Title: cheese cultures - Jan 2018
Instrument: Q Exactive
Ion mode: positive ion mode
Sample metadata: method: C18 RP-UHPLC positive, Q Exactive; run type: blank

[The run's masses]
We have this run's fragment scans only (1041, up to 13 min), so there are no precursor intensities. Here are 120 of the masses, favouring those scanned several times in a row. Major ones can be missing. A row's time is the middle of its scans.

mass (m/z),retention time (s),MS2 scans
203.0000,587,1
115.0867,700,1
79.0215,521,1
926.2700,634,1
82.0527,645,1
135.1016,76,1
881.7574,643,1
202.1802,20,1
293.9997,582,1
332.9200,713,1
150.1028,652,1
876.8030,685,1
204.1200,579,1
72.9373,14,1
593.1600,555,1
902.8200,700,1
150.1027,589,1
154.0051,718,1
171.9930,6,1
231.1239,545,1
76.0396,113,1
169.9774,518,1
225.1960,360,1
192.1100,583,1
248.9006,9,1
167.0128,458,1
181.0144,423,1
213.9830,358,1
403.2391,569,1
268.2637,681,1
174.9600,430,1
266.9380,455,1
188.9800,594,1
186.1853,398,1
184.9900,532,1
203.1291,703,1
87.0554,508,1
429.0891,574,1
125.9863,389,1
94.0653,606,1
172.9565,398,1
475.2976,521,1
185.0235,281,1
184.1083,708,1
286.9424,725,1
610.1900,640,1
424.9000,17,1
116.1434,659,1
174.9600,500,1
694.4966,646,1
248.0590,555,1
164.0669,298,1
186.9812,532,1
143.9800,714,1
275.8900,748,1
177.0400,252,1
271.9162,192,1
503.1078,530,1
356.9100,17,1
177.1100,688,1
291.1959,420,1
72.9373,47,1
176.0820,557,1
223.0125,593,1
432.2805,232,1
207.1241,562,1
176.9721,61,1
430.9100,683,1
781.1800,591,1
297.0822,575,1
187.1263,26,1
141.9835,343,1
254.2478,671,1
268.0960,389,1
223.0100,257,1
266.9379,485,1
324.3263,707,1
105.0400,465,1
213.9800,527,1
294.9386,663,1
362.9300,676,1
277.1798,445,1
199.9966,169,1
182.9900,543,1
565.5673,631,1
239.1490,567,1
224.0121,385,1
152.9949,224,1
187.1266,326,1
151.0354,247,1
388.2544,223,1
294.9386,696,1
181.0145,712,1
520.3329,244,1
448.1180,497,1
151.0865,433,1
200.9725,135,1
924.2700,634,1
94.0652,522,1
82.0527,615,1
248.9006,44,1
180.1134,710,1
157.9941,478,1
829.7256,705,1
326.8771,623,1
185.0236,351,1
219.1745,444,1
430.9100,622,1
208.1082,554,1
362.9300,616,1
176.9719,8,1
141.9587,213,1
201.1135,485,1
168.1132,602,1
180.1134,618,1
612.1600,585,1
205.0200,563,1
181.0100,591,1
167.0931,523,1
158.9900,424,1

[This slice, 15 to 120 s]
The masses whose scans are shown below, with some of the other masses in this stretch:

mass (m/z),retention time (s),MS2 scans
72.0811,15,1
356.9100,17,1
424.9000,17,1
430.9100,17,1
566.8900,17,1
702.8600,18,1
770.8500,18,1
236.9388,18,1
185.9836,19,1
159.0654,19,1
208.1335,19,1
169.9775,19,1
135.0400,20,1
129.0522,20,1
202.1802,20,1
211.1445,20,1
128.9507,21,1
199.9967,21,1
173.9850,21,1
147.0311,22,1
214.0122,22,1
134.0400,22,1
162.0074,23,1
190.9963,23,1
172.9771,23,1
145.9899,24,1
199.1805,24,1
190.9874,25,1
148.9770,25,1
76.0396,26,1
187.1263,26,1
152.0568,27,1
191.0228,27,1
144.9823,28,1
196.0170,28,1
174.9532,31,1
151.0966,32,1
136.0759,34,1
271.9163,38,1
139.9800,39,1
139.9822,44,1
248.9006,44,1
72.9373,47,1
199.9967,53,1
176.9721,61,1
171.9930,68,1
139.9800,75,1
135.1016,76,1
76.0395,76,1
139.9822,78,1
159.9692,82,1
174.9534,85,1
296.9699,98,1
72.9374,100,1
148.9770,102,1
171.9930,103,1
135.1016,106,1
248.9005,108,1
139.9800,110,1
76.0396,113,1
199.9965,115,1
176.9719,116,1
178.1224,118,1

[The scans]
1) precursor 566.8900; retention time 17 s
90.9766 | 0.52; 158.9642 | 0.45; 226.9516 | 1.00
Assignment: Reads as salt cluster ion. Confidence 0.80.

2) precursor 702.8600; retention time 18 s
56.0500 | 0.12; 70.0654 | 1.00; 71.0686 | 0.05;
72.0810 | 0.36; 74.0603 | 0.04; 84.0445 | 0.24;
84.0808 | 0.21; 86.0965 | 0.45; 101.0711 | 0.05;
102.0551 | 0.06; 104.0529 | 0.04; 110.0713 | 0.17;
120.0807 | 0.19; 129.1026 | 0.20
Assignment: Low-mass fragments fit 129.1026 C6H13N2O+, 120.0807 C8H10N+, 102.0551 C4H8NO2+, 101.0711 C4H9N2O+, 86.0965 C5H12N+, 84.0808 C5H10N+, 84.0445 C4H6NO+, 72.0810 C4H10N+, 70.0654 C4H8N+, 56.0500 C3H6N+. Commonly read as 120.0807 (phenylalanine immonium), 86.0965 (leucine or isoleucine immonium), 84.0808 (lysine or pipecolate immonium), though other structures fit.

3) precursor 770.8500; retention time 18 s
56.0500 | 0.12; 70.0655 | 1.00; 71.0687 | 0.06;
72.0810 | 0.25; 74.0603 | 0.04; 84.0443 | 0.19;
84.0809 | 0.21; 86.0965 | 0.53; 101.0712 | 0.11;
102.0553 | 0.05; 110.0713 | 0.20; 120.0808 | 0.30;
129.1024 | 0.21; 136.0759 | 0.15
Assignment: Low-mass fragments fit 120.0808 C8H10N+, 101.0712 C4H9N2O+, 86.0965 C5H12N+, 84.0809 C5H10N+, 84.0443 C4H6NO+, 72.0810 C4H10N+, 70.0655 C4H8N+, 56.0500 C3H6N+. Commonly read as 120.0808 (phenylalanine immonium), 86.0965 (leucine or isoleucine immonium), 84.0809 (lysine or pipecolate immonium), though other structures fit.

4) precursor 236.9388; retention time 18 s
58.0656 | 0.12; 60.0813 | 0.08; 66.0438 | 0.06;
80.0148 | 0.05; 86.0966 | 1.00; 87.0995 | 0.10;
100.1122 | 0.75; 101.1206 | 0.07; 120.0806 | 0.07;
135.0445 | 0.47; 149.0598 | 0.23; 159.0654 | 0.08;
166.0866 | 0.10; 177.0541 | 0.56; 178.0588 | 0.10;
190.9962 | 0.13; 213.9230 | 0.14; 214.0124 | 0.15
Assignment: Reads as inorganic or metal-containing ion. A better scan would help confirm this. Confidence 0.75.

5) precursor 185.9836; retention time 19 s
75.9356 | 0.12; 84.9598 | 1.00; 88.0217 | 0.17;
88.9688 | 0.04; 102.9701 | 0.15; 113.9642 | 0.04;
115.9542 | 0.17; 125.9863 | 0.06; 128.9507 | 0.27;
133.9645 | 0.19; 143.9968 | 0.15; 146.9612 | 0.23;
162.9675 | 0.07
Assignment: Reads as inorganic or metal-containing ion. Confidence 0.80.

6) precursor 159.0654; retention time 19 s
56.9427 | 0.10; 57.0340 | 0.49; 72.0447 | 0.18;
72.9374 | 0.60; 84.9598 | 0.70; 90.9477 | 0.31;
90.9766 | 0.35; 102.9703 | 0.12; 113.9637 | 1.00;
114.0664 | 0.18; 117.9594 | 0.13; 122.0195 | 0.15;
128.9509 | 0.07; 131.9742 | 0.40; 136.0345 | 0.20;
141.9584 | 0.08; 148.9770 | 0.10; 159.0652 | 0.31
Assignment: Tentative composition C7H11O4+. The call may need more than this one scan. Some main peaks are unassigned, so the spectrum may be mixed.

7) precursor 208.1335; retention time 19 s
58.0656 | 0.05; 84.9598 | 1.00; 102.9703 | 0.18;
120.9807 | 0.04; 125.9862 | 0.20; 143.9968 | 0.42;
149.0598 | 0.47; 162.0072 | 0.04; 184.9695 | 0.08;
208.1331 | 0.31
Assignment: Tentative composition C12H18NO2+. Some main peaks are unassigned, so the spectrum may be mixed.

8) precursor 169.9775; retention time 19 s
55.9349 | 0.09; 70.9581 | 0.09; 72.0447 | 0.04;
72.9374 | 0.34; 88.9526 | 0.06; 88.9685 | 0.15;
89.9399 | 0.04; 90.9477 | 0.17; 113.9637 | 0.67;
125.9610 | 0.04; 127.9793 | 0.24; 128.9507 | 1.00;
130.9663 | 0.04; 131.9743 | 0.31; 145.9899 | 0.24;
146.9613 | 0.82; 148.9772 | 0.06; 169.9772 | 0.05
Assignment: Reads as inorganic or metal-containing ion. Confidence 0.80.

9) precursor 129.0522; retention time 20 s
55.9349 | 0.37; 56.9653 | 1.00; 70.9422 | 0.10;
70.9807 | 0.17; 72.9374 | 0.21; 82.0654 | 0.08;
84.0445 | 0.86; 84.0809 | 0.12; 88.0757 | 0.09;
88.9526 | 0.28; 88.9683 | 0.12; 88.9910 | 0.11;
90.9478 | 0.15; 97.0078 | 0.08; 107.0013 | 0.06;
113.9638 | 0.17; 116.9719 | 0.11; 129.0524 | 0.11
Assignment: Low-mass fragments fit 84.0445 C4H6NO+. Commonly read as 84.0445 (glutamate or glutamine fragment), though other structures fit.

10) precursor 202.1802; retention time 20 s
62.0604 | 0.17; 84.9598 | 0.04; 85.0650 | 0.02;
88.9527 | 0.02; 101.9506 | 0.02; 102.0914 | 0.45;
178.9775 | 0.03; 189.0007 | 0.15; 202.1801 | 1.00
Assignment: Tentatively 4-Hydroxy-1-(2-hydroxyethyl)-2,2,6,6-tetramethylpiperidine, CC1(C)CC(O)CC(C)(C)N1CCO or a related isomer (C11H23NO2, [M+H]+). Confidence 0.59.
Peak assignments:
- 62.0604 C2H8NO+ loss of C9H16O
- 85.0650 C5H9O+ loss of C6H15NO
- 102.0914 C5H12NO+ loss of C6H12O
- 202.1801 C11H24NO2+ precursor
Candidates for C11H23NO2 [M+H]+, with the chance of each:
- 0.47 4-Hydroxy-1-(2-hydroxyethyl)-2,2,6,6-tetramethylpiperidine, CC1(C)CC(O)CC(C)(C)N1CCO
- 0.09 1-hydroxy-2,2,6-trimethyl-6-propylpiperidin-4-ol, CCCC1(C)CC(O)CC(C)(C)N1O
- 0.07 1-(2-hydroxyethyl)-2,2,5,5-tetramethylpiperidin-4-ol, CC1(C)CN(CCO)C(C)(C)CC1O
- 0.04 1-(2-hydroxyethyl)-2,2,6,6-tetramethylpiperidin-3-ol, CC1(C)CCC(O)C(C)(C)N1CCO
- 0.04 1-(2-hydroxyethyl)-2,2,5,6-tetramethylpiperidin-4-ol, CC1C(O)CC(C)(C)N(CCO)C1C
- 0.29 none of these

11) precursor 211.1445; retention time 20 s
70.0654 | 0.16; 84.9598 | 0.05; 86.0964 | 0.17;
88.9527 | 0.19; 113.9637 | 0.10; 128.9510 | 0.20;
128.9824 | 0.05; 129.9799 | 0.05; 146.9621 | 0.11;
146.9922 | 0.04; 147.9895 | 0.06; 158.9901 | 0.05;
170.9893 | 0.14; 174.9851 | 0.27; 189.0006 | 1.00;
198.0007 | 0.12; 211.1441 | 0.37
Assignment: Likely formula C11H18N2O2 ([M+H]+, ion C11H19N2O2+). Some main peaks are unassigned, so the spectrum may be mixed.

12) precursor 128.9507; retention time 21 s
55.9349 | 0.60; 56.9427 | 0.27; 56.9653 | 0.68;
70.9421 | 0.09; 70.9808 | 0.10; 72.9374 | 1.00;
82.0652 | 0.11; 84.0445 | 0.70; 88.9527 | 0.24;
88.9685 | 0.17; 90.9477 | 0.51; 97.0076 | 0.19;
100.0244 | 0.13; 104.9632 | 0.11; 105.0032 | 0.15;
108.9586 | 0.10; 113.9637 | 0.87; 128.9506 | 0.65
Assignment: Reads as iron adduct ion (FeC2H3NO2+). Confidence 0.97.

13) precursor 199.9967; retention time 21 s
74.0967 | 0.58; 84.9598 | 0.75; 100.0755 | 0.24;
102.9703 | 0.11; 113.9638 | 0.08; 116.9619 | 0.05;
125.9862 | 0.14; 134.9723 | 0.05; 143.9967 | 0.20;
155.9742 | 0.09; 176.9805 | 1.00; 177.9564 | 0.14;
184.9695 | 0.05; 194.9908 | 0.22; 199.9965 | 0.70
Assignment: Reads as inorganic or metal-containing ion. Confidence 0.80.

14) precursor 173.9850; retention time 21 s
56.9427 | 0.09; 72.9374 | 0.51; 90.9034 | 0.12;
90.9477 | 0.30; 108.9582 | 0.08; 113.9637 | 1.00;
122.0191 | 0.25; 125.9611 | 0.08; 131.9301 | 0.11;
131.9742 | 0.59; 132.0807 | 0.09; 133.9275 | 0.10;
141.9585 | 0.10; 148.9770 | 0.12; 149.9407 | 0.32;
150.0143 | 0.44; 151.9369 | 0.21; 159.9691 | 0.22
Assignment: Reads as inorganic or metal-containing ion. Confidence 0.80.

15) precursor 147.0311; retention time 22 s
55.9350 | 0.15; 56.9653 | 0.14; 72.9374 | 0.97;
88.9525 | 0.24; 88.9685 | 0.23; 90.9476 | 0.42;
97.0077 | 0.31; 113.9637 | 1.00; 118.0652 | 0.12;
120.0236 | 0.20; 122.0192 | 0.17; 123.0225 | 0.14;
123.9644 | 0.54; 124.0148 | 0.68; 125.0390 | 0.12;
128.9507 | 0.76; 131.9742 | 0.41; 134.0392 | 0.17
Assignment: Reads as inorganic or metal-containing ion. Confidence 0.80.

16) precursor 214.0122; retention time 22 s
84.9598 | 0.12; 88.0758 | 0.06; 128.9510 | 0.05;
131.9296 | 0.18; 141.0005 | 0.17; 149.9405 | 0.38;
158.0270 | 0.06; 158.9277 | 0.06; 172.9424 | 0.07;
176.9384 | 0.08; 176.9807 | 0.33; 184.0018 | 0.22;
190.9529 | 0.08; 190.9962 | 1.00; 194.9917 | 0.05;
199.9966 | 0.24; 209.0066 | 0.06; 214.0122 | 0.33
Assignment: Mass differences fit CH2O to 184.0018.

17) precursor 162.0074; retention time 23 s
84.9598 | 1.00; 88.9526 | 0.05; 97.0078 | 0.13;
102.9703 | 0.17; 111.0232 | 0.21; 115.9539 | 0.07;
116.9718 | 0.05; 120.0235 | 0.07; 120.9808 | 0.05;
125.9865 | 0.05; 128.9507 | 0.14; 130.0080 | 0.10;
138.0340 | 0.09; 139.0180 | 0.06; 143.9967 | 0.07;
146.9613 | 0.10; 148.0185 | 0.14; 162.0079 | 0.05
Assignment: Reads as inorganic or metal-containing ion. Confidence 0.80.

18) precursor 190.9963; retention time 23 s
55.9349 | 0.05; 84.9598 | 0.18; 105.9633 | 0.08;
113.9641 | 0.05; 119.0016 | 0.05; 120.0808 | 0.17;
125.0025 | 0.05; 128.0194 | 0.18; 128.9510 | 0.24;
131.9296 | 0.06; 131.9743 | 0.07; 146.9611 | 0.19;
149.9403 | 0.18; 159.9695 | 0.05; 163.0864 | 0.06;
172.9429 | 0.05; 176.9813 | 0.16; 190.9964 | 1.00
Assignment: Reads as inorganic or metal-containing ion. Confidence 0.80.

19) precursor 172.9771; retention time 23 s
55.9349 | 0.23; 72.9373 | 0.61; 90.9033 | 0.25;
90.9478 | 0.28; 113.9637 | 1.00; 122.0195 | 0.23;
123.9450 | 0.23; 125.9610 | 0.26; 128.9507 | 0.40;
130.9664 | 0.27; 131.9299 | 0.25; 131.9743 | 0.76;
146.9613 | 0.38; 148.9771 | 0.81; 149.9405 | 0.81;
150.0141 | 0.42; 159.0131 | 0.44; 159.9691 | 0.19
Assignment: Reads as inorganic or metal-containing ion. Confidence 0.80.

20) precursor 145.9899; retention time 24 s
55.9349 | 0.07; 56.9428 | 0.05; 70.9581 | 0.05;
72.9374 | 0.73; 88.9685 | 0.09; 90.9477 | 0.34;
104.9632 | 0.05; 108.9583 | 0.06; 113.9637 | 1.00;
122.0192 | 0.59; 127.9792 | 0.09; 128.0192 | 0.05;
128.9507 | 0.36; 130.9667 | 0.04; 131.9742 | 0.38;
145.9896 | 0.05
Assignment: Reads as inorganic or metal-containing ion. Confidence 0.80.

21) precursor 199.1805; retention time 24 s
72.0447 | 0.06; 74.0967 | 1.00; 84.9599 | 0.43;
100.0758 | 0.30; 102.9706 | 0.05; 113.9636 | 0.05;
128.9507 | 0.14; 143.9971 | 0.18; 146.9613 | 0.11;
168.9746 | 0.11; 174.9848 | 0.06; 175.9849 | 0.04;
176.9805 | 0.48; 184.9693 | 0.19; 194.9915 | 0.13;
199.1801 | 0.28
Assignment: The ion is C11H23N2O+. A better scan would help confirm this. Some main peaks are unassigned, so the spectrum may be mixed.

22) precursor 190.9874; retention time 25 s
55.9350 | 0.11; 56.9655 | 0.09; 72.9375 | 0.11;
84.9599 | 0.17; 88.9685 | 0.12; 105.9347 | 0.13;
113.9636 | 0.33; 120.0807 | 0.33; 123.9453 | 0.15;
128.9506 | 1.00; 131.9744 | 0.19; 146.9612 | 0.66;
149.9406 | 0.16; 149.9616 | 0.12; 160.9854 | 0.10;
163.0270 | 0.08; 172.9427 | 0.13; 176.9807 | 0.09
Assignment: Reads as inorganic or metal-containing ion. Confidence 0.80.

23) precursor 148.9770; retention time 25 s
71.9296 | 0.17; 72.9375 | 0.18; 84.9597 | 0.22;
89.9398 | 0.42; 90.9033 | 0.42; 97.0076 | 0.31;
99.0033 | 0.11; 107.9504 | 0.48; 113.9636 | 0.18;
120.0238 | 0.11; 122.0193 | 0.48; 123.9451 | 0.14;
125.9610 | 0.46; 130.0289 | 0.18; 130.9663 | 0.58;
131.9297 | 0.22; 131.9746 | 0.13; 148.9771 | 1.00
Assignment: Reads as inorganic or metal-containing ion. Confidence 0.80.

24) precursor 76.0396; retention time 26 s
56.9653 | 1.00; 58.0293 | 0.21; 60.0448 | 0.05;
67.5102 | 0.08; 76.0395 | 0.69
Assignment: The ion is C2H6NO2+.

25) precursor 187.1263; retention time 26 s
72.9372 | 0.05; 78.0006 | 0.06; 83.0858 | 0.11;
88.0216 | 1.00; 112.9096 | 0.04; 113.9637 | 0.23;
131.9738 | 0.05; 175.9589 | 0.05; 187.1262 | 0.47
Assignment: Tentative composition C9H19N2S+. Confidence 0.68.
Peak assignments:
- 83.0858 C6H11+ loss of C3H8N2S
- 88.0216 C3H6NS+ loss of C6H13N
- 187.1262 C9H19N2S+ precursor
Candidates for C9H18N2S [M+H]+, with the chance of each:
- 0.05 CSCC(N)=NC1CCCCC1 (in silico)
- 0.04 3-butyl-2,3,6,7-tetrahydro-1,4-thiazepin-5-amine, CCCCC1CSCCC(N)=N1
- 0.03 N,4-diethyl-4-methyl-1,3-thiazinan-2-imine, CCN=C1NC(C)(CC)CCS1
- 0.88 none of these

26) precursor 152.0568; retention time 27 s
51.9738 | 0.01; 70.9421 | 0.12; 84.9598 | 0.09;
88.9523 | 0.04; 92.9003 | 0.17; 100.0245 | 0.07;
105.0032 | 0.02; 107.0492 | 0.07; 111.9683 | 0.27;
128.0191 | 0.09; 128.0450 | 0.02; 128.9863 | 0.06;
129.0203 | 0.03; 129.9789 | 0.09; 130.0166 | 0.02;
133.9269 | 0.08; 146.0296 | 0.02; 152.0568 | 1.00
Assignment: Tentative composition C5H6N5O+. A better scan would help confirm this.

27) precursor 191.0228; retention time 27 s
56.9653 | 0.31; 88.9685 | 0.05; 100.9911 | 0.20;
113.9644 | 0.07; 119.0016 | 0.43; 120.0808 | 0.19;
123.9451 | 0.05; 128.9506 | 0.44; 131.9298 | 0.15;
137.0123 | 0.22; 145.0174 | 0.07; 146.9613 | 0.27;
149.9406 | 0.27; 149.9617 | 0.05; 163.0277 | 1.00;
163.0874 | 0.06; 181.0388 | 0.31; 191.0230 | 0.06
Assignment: Reads as metal adduct ion. Confidence 0.63.

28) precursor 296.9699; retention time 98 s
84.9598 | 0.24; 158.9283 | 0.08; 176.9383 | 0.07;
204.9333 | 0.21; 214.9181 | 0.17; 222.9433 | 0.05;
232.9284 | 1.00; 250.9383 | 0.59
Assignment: Reads as inorganic or metal-containing ion. Confidence 0.80.

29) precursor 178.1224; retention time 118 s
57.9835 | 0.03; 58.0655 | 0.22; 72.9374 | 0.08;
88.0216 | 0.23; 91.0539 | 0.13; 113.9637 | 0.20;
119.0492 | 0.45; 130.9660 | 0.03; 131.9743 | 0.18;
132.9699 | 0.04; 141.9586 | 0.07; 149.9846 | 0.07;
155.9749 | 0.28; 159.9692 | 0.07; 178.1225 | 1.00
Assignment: The ion is C11H16NO+.

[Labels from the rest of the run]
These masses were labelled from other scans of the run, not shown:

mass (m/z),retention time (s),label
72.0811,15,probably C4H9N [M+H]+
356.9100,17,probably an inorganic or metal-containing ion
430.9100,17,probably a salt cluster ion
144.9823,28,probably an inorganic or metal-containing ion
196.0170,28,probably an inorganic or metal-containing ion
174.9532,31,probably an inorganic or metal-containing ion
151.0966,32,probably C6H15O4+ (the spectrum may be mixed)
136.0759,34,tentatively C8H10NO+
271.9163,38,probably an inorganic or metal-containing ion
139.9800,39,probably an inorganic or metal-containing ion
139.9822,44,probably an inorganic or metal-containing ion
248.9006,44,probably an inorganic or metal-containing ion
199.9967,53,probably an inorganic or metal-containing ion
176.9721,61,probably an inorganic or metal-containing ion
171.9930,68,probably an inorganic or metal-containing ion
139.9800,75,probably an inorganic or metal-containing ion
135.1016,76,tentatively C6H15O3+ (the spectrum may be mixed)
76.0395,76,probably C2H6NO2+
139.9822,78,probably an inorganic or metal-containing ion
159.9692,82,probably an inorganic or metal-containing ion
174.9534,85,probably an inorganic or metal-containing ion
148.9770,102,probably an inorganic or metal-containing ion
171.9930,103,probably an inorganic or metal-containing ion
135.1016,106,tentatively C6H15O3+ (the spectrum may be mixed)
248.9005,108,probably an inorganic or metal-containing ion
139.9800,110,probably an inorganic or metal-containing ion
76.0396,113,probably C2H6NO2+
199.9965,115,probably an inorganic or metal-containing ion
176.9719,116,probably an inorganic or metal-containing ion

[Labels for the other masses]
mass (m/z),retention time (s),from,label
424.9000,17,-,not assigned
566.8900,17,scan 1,probably a salt cluster ion
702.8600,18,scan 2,not assigned
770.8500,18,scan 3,not assigned
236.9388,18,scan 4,probably an inorganic or metal-containing ion
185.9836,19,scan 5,probably an inorganic or metal-containing ion
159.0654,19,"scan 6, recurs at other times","tentatively C7H11O4+ (the spectrum may be mixed) (perhaps background, or a peak's tail)"
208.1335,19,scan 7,tentatively C12H18NO2+ (the spectrum may be mixed)
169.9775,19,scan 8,probably an inorganic or metal-containing ion
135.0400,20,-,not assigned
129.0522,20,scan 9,not assigned
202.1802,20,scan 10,"tentatively 4-Hydroxy-1-(2-hydroxyethyl)-2,2,6,6-tetramethylpiperidine or an isomer, C11H23NO2 [M+H]+, usually a lab contaminant"
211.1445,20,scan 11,probably C11H18N2O2 [M+H]+ (the spectrum may be mixed)
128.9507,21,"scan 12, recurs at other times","probably an iron adduct ion (perhaps background, or a peak's tail)"
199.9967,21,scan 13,probably an inorganic or metal-containing ion
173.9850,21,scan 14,probably an inorganic or metal-containing ion
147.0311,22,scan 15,probably an inorganic or metal-containing ion
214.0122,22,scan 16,not assigned
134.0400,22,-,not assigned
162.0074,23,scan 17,probably an inorganic or metal-containing ion
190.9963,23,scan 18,probably an inorganic or metal-containing ion
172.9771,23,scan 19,probably an inorganic or metal-containing ion
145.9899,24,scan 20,probably an inorganic or metal-containing ion
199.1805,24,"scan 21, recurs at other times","probably C11H23N2O+ (the spectrum may be mixed) (perhaps background, or a peak's tail)"
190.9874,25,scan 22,probably an inorganic or metal-containing ion
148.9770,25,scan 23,probably an inorganic or metal-containing ion
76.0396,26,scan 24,probably C2H6NO2+
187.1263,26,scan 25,tentatively C9H19N2S+
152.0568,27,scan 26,tentatively C5H6N5O+
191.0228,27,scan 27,probably a metal adduct ion
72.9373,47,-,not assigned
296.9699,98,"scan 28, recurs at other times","probably an inorganic or metal-containing ion (perhaps background, or a peak's tail)"
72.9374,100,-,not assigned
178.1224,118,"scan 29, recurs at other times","probably C11H16NO+ (perhaps background, or a peak's tail)"